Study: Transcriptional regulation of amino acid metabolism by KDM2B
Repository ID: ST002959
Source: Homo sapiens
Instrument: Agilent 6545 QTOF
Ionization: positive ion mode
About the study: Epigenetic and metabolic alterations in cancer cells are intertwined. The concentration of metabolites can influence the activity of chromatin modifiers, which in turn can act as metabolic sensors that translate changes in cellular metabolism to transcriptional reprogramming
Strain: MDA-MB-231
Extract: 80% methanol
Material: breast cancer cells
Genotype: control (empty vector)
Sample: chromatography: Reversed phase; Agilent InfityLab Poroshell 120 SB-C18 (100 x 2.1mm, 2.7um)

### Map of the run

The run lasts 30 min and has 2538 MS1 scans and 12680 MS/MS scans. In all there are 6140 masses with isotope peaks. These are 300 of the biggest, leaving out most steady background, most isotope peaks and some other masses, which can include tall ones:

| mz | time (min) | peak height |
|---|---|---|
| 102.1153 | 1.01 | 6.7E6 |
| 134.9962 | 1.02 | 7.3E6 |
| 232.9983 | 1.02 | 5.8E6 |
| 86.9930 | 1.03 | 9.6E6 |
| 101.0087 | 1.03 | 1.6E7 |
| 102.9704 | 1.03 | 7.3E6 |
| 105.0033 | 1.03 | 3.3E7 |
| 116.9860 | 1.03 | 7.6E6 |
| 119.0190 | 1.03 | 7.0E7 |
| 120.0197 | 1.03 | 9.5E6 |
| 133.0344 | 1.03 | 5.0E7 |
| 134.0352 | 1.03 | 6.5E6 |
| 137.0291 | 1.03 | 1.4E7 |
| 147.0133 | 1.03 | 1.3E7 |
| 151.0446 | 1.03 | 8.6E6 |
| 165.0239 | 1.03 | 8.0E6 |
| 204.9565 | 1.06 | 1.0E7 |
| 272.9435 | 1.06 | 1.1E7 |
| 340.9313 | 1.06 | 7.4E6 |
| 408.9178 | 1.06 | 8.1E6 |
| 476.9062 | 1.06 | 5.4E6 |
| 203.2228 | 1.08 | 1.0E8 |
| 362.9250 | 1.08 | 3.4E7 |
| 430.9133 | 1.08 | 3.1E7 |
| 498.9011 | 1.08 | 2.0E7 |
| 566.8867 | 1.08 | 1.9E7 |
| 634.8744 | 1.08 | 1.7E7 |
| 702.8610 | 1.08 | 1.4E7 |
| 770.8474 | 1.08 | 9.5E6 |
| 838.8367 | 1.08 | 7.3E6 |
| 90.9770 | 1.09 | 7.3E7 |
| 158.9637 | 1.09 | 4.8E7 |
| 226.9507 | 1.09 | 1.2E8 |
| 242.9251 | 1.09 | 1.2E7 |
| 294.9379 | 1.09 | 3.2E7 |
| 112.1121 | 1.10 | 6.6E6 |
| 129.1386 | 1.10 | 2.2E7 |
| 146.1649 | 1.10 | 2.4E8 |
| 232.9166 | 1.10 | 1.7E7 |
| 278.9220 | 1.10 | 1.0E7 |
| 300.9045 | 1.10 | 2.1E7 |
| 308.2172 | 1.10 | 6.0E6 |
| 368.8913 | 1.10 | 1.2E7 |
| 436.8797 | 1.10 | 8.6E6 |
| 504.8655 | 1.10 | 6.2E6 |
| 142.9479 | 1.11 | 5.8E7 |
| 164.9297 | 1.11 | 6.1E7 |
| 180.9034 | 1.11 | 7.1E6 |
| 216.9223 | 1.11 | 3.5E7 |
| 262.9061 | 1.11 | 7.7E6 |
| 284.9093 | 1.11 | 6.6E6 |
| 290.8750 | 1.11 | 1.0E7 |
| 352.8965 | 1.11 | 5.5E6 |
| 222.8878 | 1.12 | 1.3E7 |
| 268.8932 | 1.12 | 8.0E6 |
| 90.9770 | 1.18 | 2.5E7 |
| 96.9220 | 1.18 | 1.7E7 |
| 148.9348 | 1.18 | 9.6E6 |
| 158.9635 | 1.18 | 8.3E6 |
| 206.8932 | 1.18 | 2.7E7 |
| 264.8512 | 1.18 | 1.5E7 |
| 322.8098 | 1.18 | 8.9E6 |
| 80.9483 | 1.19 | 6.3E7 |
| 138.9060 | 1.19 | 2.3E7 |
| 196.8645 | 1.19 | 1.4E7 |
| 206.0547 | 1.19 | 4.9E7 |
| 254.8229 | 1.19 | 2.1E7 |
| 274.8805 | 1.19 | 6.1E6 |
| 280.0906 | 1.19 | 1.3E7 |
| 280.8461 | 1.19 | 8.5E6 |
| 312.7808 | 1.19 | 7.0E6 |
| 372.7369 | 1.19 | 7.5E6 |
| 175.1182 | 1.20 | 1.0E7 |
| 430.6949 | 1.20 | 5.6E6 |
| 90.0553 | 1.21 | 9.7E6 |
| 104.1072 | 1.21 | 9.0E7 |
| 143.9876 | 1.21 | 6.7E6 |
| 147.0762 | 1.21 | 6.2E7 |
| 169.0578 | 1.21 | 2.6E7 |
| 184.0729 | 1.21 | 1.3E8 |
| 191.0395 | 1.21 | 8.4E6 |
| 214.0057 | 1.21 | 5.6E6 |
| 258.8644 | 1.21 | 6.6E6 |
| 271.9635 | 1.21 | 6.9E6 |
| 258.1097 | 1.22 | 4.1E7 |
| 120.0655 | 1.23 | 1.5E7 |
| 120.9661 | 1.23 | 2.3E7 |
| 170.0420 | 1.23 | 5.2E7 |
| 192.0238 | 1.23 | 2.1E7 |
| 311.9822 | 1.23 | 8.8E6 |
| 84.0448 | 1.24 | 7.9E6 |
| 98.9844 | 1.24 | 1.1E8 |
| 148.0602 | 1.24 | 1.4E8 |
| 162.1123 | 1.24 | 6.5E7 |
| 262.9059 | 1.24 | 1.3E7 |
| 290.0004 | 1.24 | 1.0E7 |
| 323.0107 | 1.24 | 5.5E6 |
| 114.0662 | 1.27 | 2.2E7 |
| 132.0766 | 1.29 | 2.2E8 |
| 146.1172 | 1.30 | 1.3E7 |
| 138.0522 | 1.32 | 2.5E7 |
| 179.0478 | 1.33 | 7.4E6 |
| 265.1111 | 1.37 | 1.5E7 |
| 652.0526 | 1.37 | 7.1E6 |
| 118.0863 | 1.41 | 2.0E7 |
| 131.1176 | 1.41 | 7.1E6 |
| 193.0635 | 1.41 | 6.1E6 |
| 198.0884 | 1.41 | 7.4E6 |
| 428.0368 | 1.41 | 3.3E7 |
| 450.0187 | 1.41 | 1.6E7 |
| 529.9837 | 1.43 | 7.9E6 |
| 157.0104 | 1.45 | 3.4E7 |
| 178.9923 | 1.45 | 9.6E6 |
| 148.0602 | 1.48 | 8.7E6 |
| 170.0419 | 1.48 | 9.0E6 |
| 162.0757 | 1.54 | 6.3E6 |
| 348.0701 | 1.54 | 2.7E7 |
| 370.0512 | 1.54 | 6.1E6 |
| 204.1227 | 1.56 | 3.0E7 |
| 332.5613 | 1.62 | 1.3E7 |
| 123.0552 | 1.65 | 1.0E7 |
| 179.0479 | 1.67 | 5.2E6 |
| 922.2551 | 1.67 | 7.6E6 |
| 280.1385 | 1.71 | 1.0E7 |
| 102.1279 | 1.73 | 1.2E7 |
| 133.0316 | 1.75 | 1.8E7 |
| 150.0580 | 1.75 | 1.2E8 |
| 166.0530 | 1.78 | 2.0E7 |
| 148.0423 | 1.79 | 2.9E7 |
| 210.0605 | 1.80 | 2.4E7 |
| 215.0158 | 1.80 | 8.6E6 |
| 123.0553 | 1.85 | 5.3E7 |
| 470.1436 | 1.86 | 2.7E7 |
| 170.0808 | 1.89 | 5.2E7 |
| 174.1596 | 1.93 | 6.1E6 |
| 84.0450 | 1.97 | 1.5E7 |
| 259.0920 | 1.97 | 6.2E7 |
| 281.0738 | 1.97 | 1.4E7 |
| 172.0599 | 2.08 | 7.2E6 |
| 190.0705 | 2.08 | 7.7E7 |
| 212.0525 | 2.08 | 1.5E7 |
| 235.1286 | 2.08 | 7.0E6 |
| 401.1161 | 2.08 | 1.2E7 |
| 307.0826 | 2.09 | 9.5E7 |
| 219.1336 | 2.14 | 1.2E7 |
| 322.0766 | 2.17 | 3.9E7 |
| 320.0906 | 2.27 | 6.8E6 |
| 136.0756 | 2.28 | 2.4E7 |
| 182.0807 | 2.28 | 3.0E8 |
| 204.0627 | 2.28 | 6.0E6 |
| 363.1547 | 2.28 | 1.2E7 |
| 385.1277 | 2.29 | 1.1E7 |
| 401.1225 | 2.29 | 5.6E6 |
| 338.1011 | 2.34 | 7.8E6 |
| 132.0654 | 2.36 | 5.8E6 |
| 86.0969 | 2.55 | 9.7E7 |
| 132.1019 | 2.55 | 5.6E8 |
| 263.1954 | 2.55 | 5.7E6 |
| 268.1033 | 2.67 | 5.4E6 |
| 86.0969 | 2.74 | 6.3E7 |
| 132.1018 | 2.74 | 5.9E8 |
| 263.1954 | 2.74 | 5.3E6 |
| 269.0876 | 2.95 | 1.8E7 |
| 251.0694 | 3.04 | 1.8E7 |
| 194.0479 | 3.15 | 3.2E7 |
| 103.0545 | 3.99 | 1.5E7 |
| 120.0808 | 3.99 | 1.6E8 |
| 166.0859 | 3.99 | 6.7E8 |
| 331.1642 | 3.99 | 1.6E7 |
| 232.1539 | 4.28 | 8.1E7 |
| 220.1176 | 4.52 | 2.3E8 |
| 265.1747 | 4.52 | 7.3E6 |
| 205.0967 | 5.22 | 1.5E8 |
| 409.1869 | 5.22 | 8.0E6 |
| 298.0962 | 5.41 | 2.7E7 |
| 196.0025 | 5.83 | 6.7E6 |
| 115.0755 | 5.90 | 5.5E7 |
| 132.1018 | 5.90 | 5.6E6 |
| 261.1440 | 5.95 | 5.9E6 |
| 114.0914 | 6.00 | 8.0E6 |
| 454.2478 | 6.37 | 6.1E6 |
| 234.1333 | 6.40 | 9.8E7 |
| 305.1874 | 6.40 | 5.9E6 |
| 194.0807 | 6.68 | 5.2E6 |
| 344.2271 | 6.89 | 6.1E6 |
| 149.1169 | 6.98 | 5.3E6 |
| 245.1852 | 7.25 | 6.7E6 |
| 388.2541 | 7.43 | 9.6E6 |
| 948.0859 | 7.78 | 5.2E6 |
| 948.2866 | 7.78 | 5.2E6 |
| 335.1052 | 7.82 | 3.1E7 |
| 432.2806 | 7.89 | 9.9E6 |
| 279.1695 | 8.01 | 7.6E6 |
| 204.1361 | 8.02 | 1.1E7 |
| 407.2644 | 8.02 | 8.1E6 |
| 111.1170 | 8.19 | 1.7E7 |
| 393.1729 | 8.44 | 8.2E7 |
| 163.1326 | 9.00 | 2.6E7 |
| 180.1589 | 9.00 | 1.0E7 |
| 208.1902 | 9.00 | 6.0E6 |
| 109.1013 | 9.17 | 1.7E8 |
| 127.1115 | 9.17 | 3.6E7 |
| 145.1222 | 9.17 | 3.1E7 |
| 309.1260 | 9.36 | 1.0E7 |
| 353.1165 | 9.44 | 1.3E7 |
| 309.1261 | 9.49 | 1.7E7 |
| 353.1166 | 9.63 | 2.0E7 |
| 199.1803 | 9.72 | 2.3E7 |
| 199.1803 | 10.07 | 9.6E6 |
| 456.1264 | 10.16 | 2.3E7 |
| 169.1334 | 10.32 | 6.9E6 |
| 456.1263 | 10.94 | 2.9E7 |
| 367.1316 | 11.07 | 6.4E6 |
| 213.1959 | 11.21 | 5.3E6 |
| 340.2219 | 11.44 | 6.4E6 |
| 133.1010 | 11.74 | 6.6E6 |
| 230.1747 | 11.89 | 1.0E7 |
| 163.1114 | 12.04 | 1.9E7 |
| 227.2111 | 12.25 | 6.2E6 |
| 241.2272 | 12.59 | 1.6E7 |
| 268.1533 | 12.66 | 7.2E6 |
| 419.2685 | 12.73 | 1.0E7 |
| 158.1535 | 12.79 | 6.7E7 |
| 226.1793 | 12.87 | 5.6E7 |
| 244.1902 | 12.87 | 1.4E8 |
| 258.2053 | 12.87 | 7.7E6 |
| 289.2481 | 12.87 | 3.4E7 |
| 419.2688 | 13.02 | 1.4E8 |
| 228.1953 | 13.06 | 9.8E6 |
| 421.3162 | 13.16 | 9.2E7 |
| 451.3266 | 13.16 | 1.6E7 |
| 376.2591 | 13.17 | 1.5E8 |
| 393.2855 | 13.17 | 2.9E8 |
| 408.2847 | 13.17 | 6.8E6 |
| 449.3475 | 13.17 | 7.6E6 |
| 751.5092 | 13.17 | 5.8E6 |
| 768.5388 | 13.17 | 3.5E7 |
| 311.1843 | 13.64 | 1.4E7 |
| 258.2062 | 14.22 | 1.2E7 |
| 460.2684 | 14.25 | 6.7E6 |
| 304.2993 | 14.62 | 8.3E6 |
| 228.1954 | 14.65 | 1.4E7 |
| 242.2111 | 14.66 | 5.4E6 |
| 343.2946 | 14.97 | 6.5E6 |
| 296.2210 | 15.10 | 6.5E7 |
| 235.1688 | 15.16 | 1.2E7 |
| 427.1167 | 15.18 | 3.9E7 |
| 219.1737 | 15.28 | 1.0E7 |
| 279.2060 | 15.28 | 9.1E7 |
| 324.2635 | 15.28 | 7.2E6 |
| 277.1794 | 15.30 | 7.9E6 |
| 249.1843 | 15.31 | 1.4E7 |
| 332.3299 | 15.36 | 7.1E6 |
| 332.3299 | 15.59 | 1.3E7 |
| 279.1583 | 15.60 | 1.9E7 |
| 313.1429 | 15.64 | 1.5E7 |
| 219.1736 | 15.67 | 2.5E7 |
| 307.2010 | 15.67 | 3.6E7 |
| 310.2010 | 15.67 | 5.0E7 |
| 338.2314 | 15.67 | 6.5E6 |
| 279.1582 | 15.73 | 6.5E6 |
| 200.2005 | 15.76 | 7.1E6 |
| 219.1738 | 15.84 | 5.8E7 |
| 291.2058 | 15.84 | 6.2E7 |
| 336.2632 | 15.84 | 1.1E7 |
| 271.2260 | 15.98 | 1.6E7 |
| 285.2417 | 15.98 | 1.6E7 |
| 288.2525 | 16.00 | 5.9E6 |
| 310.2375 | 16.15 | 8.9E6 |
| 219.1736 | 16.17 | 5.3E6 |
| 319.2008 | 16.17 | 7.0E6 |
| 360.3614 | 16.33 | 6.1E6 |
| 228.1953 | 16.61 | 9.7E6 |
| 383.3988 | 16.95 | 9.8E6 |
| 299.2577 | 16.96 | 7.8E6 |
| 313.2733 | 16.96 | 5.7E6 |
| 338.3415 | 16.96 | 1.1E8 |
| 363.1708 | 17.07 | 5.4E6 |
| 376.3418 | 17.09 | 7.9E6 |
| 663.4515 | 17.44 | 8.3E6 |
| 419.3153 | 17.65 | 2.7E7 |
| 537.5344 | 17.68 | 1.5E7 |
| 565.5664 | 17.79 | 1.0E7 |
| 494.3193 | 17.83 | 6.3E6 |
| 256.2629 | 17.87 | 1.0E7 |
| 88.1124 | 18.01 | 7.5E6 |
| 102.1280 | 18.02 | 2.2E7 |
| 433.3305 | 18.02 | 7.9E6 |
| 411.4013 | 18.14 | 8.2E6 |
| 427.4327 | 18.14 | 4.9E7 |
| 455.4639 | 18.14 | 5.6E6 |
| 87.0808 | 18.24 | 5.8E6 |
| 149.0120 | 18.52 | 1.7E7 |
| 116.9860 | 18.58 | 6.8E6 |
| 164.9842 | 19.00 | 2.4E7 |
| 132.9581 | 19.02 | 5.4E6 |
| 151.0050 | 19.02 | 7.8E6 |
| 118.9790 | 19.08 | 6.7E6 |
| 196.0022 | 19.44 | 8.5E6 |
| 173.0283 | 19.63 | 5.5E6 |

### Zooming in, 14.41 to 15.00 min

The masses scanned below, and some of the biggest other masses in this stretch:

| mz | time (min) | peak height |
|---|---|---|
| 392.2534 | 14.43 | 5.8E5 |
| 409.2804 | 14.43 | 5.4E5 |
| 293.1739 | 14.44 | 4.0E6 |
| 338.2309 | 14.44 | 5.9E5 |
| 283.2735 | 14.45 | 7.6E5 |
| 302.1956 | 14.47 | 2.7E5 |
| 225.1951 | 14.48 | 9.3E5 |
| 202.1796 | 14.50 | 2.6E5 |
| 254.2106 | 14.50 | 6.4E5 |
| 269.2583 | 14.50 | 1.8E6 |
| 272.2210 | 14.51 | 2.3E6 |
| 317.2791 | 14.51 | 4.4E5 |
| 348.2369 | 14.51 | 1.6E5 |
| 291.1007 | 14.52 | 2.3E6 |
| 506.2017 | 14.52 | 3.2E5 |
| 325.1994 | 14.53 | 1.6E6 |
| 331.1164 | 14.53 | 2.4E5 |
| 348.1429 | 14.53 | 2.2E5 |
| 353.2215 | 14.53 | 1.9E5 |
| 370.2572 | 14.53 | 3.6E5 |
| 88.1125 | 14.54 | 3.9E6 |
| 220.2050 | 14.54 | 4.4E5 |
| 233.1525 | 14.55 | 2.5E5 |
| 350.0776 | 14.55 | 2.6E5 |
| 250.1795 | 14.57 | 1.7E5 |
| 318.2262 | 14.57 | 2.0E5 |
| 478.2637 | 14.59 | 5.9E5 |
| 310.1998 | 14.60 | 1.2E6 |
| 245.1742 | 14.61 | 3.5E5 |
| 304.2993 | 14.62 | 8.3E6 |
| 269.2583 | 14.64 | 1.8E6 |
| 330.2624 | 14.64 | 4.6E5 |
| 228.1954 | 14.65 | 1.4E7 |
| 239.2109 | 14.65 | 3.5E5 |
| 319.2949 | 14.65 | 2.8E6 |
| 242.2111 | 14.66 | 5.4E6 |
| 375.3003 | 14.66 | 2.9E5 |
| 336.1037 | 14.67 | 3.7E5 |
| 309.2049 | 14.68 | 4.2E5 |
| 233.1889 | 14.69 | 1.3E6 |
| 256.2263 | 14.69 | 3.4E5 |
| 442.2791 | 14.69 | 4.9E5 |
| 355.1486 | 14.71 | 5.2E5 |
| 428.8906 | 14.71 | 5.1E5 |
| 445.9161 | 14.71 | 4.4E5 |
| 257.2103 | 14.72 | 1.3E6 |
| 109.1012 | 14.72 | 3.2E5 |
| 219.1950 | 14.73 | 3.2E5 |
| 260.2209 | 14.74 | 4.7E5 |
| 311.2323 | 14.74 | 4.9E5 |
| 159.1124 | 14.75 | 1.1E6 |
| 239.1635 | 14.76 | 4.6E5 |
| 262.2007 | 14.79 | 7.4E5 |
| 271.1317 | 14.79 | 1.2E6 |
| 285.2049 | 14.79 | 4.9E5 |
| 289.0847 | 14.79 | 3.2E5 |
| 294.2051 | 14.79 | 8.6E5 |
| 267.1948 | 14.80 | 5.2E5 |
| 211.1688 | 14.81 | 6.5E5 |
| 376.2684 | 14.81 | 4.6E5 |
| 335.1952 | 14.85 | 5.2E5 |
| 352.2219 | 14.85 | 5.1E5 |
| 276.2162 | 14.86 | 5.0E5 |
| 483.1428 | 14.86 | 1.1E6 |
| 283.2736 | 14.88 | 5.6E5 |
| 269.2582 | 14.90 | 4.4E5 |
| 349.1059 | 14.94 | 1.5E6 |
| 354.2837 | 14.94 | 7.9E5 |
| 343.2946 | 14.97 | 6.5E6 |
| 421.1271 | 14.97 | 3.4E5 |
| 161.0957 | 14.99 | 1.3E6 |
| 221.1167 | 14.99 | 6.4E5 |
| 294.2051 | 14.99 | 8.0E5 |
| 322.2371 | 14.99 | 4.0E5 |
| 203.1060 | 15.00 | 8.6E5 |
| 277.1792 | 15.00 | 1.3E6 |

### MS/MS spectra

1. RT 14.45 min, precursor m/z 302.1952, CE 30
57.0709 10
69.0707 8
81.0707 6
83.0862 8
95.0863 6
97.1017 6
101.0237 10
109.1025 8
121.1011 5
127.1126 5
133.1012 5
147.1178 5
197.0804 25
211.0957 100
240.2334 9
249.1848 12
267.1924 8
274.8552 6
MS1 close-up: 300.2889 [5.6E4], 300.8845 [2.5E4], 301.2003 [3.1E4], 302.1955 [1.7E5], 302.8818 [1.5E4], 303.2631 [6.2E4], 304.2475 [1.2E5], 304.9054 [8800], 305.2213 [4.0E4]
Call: Assigned ions: 101.0237 C4H5O3+, 57.0709 C4H9+. Ion C15H28NO5+, likely [M+NH4]+ of C15H24O5; structure open. Much of the strong signal is not assigned to this ion.

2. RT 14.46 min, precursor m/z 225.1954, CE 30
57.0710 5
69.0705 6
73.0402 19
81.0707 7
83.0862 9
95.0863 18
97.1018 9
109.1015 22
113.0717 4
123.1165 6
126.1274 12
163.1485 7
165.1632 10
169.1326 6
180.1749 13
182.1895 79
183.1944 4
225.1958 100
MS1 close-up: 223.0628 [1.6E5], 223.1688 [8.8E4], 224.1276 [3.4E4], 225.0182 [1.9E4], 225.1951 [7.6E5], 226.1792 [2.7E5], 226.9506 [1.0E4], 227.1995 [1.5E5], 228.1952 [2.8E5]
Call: Neutral losses: CH3NO to 180.1749. Best ion formula, uncertain: C13H25N2O+. This spectrum alone may not be enough to confirm it.

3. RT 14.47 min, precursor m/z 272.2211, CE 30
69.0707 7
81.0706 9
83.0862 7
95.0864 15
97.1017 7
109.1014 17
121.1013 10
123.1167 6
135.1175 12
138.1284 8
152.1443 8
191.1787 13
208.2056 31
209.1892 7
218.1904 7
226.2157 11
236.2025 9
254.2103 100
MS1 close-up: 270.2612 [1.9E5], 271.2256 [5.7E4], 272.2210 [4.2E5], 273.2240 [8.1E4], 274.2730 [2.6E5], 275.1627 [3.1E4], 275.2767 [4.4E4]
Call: Neutral losses: CH2O2 + H2O to 208.2056. Peaks explained: 236.2025 C15H26NO+, 135.1175 C10H15+, 121.1013 C9H13+, 109.1014 C8H13+, 95.0864 C7H11+, 81.0706 C6H9+. The ion is C15H30NO3+.

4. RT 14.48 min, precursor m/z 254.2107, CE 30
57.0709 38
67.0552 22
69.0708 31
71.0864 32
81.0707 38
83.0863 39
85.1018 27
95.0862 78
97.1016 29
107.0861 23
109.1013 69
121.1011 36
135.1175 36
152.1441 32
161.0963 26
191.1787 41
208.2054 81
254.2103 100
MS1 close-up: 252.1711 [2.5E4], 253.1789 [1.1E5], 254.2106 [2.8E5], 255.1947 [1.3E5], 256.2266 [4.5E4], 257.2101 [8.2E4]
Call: Low-mass fragments fit 152.1441 C10H18N+, 135.1175 C10H15+, 109.1013 C8H13+, 95.0862 C7H11+, 83.0863 C6H11+. No confident formula. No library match.

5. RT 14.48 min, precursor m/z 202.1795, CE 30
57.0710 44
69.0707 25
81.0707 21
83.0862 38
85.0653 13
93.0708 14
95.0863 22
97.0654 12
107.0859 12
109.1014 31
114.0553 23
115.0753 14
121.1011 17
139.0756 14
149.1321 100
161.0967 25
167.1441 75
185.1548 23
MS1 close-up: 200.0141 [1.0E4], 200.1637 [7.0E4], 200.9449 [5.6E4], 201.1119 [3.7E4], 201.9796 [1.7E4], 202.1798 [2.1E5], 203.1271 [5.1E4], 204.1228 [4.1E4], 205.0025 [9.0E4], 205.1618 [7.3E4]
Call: Fragment formulas: 167.1441 C11H19O+, 149.1321 C11H17+, 83.0862 C6H11+, 57.0710 C4H9+. Ion C11H24NO2+, likely [M+NH4]+ of C11H20O2; structure open.
Possible structures for C11H20O2 [M+NH4]+ (probability): CCCCCCC1(C)CCC(=O)O1 0.08; gamma-Undecalactone, CCCCCCCC1CCC(=O)O1 0.06; 5-Hexyl-4-methyldihydrofuran-2(3H)-one, CCCCCCC1OC(=O)CC1C 0.04; other 0.82

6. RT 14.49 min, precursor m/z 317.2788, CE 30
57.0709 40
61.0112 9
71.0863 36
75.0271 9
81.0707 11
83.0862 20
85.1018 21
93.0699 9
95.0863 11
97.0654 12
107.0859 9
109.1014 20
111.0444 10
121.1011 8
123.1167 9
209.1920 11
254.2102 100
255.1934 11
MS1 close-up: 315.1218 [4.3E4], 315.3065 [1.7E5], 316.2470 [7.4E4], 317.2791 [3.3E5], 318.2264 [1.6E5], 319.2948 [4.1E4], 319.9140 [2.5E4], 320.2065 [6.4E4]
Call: Low-mass fragments fit 109.1014 C8H13+, 97.0654 C6H9O+, 95.0863 C7H11+, 85.1018 C6H13+, 83.0862 C6H11+. No confident formula. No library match.

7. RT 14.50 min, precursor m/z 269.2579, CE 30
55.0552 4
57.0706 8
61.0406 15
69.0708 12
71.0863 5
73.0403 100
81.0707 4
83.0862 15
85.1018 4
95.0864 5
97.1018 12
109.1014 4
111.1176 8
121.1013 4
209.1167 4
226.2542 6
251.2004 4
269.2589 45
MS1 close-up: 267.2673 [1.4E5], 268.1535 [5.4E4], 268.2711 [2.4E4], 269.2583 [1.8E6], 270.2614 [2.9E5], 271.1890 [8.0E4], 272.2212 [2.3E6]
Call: Fragment formulas: 83.0862 C6H11+, 73.0403 C2H5N2O+. Ion C16H33N2O+, likely [M+H]+ of C16H32N2O; structure open.

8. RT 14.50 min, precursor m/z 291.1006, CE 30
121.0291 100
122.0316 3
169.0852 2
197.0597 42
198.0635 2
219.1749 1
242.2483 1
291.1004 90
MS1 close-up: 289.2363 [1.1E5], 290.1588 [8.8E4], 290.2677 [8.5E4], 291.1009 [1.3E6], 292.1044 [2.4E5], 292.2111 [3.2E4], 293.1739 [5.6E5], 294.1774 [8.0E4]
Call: Ranked ion formulas (unconfirmed): C14H16ClN4O+, score 0.08. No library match.

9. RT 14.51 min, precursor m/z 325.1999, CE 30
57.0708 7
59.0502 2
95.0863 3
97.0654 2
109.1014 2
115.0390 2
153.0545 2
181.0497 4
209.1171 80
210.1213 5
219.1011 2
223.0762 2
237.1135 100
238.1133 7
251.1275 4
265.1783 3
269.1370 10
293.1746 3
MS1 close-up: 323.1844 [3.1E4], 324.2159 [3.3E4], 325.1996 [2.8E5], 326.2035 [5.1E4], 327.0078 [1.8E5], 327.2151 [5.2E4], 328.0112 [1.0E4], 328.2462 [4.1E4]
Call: Fragment formulas: 237.1135 C13H17O4+, 209.1171 C12H17O3+. Ion C18H29O5+, likely [M+H]+ of C18H28O5; structure open.

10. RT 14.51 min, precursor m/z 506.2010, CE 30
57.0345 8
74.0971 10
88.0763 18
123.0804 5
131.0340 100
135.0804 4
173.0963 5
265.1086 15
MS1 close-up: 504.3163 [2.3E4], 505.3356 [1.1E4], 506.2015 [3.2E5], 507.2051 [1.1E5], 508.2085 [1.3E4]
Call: Assigned ions: 265.1086 C14H17O5+, 131.0340 C5H7O4+, 57.0345 C3H5O+. Best ion formula, uncertain: C25H32NO10+.

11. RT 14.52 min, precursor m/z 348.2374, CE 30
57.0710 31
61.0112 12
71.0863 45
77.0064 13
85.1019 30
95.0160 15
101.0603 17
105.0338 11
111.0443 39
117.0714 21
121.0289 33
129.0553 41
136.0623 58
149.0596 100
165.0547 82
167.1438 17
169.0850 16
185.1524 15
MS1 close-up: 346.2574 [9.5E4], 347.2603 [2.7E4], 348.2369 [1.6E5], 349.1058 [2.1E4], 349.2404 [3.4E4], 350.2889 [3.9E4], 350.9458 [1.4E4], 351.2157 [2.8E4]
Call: Low-mass fragments fit 167.1438 C11H19O+, 136.0623 C5H6N5+, 129.0553 C6H9O3+, 111.0443 C6H7O2+, 85.1019 C6H13+. No confident formula. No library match.

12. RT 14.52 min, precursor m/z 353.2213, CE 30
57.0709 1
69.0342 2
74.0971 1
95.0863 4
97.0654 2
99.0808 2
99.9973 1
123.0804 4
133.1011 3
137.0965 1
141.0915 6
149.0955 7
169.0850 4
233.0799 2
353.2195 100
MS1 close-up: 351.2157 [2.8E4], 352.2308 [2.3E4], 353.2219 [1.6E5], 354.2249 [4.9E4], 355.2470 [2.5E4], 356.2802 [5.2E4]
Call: Low-mass fragments fit 141.0915 C8H13O2+, 123.0804 C8H11O+, 99.0808 C6H11O+, 97.0654 C6H9O+, 95.0863 C7H11+. No confident formula. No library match.

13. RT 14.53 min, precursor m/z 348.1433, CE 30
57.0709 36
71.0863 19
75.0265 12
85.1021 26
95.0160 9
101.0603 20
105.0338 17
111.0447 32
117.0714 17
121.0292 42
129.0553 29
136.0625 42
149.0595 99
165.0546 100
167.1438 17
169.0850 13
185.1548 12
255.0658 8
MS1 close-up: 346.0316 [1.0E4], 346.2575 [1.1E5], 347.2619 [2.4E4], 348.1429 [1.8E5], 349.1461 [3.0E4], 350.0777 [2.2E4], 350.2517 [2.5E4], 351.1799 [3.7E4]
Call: Fragment formulas: 165.0546 C9H9O3+, 149.0595 C9H9O2+. Ion C18H22NO6+, likely [M+NH4]+ of C18H18O6; structure open.

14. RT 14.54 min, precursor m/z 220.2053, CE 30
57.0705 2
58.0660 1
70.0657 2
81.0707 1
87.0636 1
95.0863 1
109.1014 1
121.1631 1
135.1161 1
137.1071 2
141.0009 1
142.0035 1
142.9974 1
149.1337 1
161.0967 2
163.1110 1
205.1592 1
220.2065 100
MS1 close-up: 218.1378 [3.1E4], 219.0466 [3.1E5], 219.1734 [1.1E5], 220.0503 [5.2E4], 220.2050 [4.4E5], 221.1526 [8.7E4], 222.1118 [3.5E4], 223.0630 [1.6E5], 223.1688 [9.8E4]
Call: Peaks explained: 70.0657 C4H8N+, 57.0705 C4H9+. The ion is C15H26N+.

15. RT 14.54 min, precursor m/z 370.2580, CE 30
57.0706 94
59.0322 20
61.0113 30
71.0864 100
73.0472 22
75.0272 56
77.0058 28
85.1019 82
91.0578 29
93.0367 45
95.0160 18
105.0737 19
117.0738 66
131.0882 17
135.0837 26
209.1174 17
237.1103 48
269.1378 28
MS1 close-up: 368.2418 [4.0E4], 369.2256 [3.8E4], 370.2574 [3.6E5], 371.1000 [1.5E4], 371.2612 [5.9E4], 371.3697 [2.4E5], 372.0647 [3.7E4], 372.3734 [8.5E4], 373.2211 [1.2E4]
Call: Peaks explained: 209.1174 C12H17O3+, 85.1019 C6H13+, 71.0864 C5H11+, 57.0706 C4H9+. The ion is C20H36NO5+. Much of the strong signal is not assigned to this ion.

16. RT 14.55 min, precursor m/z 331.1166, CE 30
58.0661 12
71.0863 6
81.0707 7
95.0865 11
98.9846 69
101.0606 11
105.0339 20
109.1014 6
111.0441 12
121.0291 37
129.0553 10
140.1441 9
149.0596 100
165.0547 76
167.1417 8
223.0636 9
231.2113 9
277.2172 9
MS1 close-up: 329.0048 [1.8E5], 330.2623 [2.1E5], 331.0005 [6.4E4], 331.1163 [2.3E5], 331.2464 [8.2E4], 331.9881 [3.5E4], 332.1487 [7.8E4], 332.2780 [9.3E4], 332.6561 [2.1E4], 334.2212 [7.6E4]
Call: Elutes with scan 13, and together they fit one molecule, C18H18O6, as [M+NH4]+ there and [M+H]+ here. The ion is then C18H19O6+.
Possible structures for C18H18O6 [M+H]+ (probability): O=C(OCCOCCOC(=O)c1ccc(O)cc1)c1ccccc1 (in silico) 0.07; O=C(OCCOCCOC(=O)c1ccccc1O)c1ccccc1 (in silico) 0.03; other 0.90

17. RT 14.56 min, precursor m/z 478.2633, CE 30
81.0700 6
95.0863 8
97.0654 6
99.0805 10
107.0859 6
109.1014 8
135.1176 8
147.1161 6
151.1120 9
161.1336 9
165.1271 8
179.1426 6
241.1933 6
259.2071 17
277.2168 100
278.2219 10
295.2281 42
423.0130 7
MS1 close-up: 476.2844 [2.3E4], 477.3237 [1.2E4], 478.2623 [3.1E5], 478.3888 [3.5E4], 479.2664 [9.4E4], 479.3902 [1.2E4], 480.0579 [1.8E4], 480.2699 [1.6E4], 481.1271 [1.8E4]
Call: Low-mass fragments fit 151.1120 C10H15O+, 135.1176 C10H15+, 109.1014 C8H13+, 99.0805 C6H11O+, 95.0863 C7H11+. No confident formula. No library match.

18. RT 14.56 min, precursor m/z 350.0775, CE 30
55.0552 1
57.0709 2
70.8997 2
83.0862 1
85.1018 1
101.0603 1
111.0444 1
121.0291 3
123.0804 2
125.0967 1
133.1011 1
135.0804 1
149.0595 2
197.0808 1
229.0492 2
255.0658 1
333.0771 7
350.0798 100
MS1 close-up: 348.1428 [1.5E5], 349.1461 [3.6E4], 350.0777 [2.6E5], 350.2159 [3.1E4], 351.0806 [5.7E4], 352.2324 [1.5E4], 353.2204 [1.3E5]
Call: Low-mass fragments fit 125.0967 C8H13O+, 123.0804 C8H11O+, 111.0444 C6H7O2+, 101.0603 C5H9O2+, 83.0862 C6H11+. No confident formula. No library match.

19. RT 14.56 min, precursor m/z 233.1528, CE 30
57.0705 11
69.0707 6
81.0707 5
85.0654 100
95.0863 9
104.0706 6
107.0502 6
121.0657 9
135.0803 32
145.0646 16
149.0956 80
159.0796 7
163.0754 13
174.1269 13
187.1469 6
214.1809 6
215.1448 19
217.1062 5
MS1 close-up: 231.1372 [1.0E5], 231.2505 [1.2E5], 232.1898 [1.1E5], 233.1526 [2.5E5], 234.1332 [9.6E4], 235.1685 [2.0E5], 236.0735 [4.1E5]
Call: Neutral losses: H2O to 215.1448. Fragments: 135.0803 C9H11O+, 85.0654 C5H9O+. Ion C15H21O2+, likely [M+H]+ of C15H20O2; structure open.

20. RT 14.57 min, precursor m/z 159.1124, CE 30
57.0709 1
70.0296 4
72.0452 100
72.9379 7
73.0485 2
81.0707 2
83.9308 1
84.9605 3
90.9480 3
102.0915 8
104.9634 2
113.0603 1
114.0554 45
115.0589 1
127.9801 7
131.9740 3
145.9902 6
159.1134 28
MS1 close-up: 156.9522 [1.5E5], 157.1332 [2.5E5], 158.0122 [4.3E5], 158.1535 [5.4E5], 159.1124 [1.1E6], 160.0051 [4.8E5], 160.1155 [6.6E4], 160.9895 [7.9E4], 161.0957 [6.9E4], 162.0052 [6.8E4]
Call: Neutral losses: C2H7N to 114.0554. Assigned product ions: 114.0554 C5H8NO2+, 102.0915 C5H12NO+, 72.0452 C3H6NO+. [M+H]+ of C7H14N2O2; best candidate, uncertain: N,N-dimethylmorpholine-4-carboxamide, CN(C)C(=O)N1CCOCC1.
Possible structures for C7H14N2O2 [M+H]+ (probability): N,N-dimethylmorpholine-4-carboxamide, CN(C)C(=O)N1CCOCC1 0.55; other 0.45

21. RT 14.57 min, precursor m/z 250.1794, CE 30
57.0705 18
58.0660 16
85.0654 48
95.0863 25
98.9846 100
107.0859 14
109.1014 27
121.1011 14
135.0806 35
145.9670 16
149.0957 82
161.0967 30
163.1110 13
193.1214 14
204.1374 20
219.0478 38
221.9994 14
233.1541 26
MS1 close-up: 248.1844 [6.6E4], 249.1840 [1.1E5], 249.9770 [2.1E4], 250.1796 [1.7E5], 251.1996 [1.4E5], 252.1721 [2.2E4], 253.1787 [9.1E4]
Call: Appears at about the same time as scan 19, and together they fit one molecule, C15H20O2, as [M+H]+ there and [M+NH4]+ here. The ion is then C15H24NO2+.

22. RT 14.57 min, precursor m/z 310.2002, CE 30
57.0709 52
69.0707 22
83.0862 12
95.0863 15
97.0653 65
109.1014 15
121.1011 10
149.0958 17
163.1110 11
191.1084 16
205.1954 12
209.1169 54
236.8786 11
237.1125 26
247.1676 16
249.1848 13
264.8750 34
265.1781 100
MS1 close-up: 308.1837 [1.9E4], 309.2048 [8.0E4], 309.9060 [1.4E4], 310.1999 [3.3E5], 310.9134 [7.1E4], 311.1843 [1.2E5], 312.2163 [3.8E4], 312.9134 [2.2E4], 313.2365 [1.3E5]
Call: Fragments: 237.1125 C13H17O4+, 97.0653 C6H9O+, 69.0707 C5H9+, 57.0709 C4H9+. Ion C17H28NO4+, likely [M+NH4]+ of C17H24O4; structure open.

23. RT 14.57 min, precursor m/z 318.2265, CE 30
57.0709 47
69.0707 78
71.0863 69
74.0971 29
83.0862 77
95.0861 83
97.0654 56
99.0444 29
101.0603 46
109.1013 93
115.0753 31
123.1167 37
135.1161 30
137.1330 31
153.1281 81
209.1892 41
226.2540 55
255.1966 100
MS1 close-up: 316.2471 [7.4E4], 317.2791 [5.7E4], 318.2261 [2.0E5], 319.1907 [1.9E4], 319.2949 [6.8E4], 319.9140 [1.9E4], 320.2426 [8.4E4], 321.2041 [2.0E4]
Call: Assigned product ions: 255.1966 C15H27O3+, 109.1013 C8H13+. The ion is C16H32NO5+.

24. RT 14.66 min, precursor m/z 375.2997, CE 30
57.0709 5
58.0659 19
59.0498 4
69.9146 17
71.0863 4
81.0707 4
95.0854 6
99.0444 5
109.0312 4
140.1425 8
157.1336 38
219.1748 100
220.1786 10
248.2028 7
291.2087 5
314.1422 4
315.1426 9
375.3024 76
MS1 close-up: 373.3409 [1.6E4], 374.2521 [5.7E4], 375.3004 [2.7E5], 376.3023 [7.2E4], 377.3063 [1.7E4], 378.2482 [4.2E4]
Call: Assigned product ions: 291.2087 C17H27N2O2+, 219.1748 C15H23O+, 157.1336 C8H17N2O+, 99.0444 C5H7O2+, 95.0854 C7H11+, 58.0659 C3H8N+. The ion is C23H39N2O2+.

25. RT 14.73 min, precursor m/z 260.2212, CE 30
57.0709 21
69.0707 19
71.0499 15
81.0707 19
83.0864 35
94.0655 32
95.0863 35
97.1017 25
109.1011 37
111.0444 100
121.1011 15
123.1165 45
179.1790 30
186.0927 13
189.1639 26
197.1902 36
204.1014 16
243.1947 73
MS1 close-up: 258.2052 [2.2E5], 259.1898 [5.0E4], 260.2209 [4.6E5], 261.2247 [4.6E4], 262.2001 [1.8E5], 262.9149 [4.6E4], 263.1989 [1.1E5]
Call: Assigned product ions: 197.1902 C13H25O+, 123.1165 C9H15+, 111.0444 C6H7O2+, 109.1011 C8H13+. The ion is C14H30NO3+.

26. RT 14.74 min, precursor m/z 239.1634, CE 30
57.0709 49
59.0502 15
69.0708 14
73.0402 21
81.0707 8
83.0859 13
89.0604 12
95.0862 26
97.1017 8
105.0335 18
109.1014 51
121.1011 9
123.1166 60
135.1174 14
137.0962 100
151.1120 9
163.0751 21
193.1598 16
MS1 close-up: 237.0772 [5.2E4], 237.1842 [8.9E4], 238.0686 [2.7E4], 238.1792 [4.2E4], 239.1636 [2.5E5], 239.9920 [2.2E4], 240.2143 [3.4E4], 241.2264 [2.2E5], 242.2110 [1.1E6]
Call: Assigned ions: 137.0962 C9H13O+, 123.1166 C9H15+, 109.1014 C8H13+, 57.0709 C4H9+. Ion C14H23O3+, likely [M+H]+ of C14H22O3; structure open.

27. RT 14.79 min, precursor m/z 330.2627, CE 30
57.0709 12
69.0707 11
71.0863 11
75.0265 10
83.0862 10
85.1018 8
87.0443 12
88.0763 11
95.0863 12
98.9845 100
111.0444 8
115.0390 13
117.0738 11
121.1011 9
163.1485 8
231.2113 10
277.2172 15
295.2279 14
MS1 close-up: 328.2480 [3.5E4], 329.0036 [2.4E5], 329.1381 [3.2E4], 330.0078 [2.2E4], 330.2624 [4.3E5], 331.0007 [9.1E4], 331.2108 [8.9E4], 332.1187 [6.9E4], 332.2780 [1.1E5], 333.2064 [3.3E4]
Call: Neutral losses: H2O + NH3 to 295.2279. Peaks explained: 295.2279 C18H31O3+, 277.2172 C18H29O2+, 115.0390 C5H7O3+, 95.0863 C7H11+. Ion C18H36NO4+, likely [M+NH4]+ of C18H32O4; structure open.

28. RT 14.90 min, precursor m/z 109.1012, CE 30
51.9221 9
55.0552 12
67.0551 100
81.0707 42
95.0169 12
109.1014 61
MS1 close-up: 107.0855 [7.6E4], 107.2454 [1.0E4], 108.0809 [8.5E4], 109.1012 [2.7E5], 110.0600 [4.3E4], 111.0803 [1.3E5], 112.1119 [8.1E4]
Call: Assigned ions: 81.0707 C6H9+, 67.0551 C5H7+, 55.0552 C4H7+. The ion is C8H13+.

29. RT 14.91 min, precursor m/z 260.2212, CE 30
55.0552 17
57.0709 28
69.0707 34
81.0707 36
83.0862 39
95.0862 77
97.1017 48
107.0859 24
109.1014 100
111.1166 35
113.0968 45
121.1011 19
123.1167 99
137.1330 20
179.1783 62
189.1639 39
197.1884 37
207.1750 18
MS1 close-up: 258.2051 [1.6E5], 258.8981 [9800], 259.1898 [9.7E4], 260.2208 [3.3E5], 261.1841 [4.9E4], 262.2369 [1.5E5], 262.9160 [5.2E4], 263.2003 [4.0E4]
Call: Assigned product ions: 123.1167 C9H15+, 109.1014 C8H13+. Ion C14H30NO3+, likely [M+NH4]+ of C14H26O3; structure open.

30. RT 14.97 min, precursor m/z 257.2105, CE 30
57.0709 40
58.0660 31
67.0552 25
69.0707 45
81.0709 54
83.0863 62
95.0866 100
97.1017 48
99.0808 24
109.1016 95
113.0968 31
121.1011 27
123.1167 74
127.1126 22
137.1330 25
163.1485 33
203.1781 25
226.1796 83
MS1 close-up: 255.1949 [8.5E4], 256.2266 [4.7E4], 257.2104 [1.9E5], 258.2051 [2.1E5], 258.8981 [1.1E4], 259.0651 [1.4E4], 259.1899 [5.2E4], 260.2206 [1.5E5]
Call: Fragment formulas: 109.1016 C8H13+, 95.0866 C7H11+. Ion C15H29O3+, likely [M+H]+ of C15H28O3; structure open.

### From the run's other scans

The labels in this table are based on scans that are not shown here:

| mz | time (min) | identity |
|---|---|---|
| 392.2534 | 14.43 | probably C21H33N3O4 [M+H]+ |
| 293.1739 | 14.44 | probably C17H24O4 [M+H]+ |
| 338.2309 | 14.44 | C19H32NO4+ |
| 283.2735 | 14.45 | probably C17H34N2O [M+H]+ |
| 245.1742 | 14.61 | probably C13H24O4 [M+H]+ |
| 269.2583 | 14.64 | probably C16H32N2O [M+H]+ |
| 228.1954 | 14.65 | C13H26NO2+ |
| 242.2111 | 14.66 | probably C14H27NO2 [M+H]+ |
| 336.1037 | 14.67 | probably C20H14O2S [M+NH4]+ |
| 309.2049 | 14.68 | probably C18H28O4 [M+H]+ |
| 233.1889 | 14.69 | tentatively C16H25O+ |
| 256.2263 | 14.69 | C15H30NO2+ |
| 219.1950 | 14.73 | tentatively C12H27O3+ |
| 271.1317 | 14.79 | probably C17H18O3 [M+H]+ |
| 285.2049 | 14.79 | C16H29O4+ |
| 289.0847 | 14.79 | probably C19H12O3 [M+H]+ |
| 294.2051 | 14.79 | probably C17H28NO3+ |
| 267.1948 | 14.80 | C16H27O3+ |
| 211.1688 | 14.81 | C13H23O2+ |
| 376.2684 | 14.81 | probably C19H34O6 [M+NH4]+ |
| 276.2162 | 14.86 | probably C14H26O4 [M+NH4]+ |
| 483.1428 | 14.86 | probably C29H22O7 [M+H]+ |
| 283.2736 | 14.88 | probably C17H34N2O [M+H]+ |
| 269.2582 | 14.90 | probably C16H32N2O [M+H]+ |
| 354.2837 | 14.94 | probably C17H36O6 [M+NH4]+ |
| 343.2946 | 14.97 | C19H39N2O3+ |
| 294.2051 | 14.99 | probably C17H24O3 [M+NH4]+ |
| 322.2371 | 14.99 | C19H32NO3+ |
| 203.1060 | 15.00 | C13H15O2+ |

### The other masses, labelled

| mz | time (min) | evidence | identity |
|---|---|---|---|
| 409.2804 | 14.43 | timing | probably [M+NH4]+ of the molecule that gives 392.2534 (C21H33N3O4) |
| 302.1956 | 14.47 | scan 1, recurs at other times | probably C15H24O5 [M+NH4]+ (the spectrum may be mixed) (perhaps background, or a peak's tail) |
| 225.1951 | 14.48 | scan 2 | tentatively C13H25N2O+ |
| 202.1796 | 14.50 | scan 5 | probably C11H20O2 [M+NH4]+ |
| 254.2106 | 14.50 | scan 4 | unassigned |
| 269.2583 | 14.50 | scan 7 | probably C16H32N2O [M+H]+ |
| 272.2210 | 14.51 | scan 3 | probably C15H30NO3+ |
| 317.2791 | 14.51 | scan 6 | unassigned |
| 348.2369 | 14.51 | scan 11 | unassigned |
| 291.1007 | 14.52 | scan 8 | unassigned |
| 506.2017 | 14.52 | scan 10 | tentatively C25H32NO10+ |
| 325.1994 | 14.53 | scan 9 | probably C18H28O5 [M+H]+ |
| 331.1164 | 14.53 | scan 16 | probably C18H18O6 [M+H]+ |
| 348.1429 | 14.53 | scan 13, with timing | probably [M+NH4]+ of the molecule that gives 331.1164 (C18H18O6) |
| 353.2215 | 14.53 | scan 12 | unassigned |
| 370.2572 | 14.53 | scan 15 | probably C20H36NO5+ (the spectrum may be mixed) |
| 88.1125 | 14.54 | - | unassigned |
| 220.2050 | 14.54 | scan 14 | probably C15H26N+ |
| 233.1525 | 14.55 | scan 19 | probably C15H20O2 [M+H]+ |
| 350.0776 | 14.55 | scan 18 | unassigned |
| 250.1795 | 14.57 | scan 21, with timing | probably [M+NH4]+ of the molecule that gives 233.1525 (C15H20O2) |
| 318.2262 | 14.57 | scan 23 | C16H32NO5+ |
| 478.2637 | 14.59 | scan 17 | unassigned |
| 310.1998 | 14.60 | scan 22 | probably C17H24O4 [M+NH4]+ |
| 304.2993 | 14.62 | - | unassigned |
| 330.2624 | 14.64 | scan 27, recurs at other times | probably C18H32O4 [M+NH4]+ (perhaps background, or a peak's tail) |
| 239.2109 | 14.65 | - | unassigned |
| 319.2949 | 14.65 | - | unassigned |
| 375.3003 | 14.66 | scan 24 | C23H39N2O2+ |
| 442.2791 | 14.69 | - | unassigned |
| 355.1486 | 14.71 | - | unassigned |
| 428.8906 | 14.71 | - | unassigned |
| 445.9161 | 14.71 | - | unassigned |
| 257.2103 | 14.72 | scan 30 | probably C15H28O3 [M+H]+ |
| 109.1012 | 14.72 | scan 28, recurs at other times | C8H13+ (perhaps background, or a peak's tail) |
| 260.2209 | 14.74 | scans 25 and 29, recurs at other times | probably C14H26O3 [M+NH4]+ (perhaps background, or a peak's tail) |
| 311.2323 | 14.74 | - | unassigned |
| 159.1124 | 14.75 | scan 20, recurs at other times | tentatively N,N-dimethylmorpholine-4-carboxamide, C7H14N2O2 [M+H]+ (perhaps background, or a peak's tail) |
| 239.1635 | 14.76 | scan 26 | probably C14H22O3 [M+H]+ |
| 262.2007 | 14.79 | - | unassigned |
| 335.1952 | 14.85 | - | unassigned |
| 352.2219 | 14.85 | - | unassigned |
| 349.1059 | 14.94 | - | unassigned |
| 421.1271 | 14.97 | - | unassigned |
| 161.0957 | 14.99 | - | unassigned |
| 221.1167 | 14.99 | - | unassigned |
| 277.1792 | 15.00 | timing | probably [M+H]+ of the molecule that gives 294.2051 (C17H24O3) |

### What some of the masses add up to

- At 14.43 min, 2 masses probably come from one molecule, C21H33N3O4: 392.2534 [M+H]+ and 409.2804 [M+NH4]+.
- At 14.53 min, 2 masses probably come from one molecule, C18H18O6: 331.1164 [M+H]+ and 348.1429 [M+NH4]+.
- At 14.55 min, 2 masses probably come from one molecule, C15H20O2: 233.1525 [M+H]+ and 250.1795 [M+NH4]+.
- At 14.99 min, 2 masses probably come from one molecule, C17H24O3: 294.2051 [M+NH4]+ and 277.1792 [M+H]+.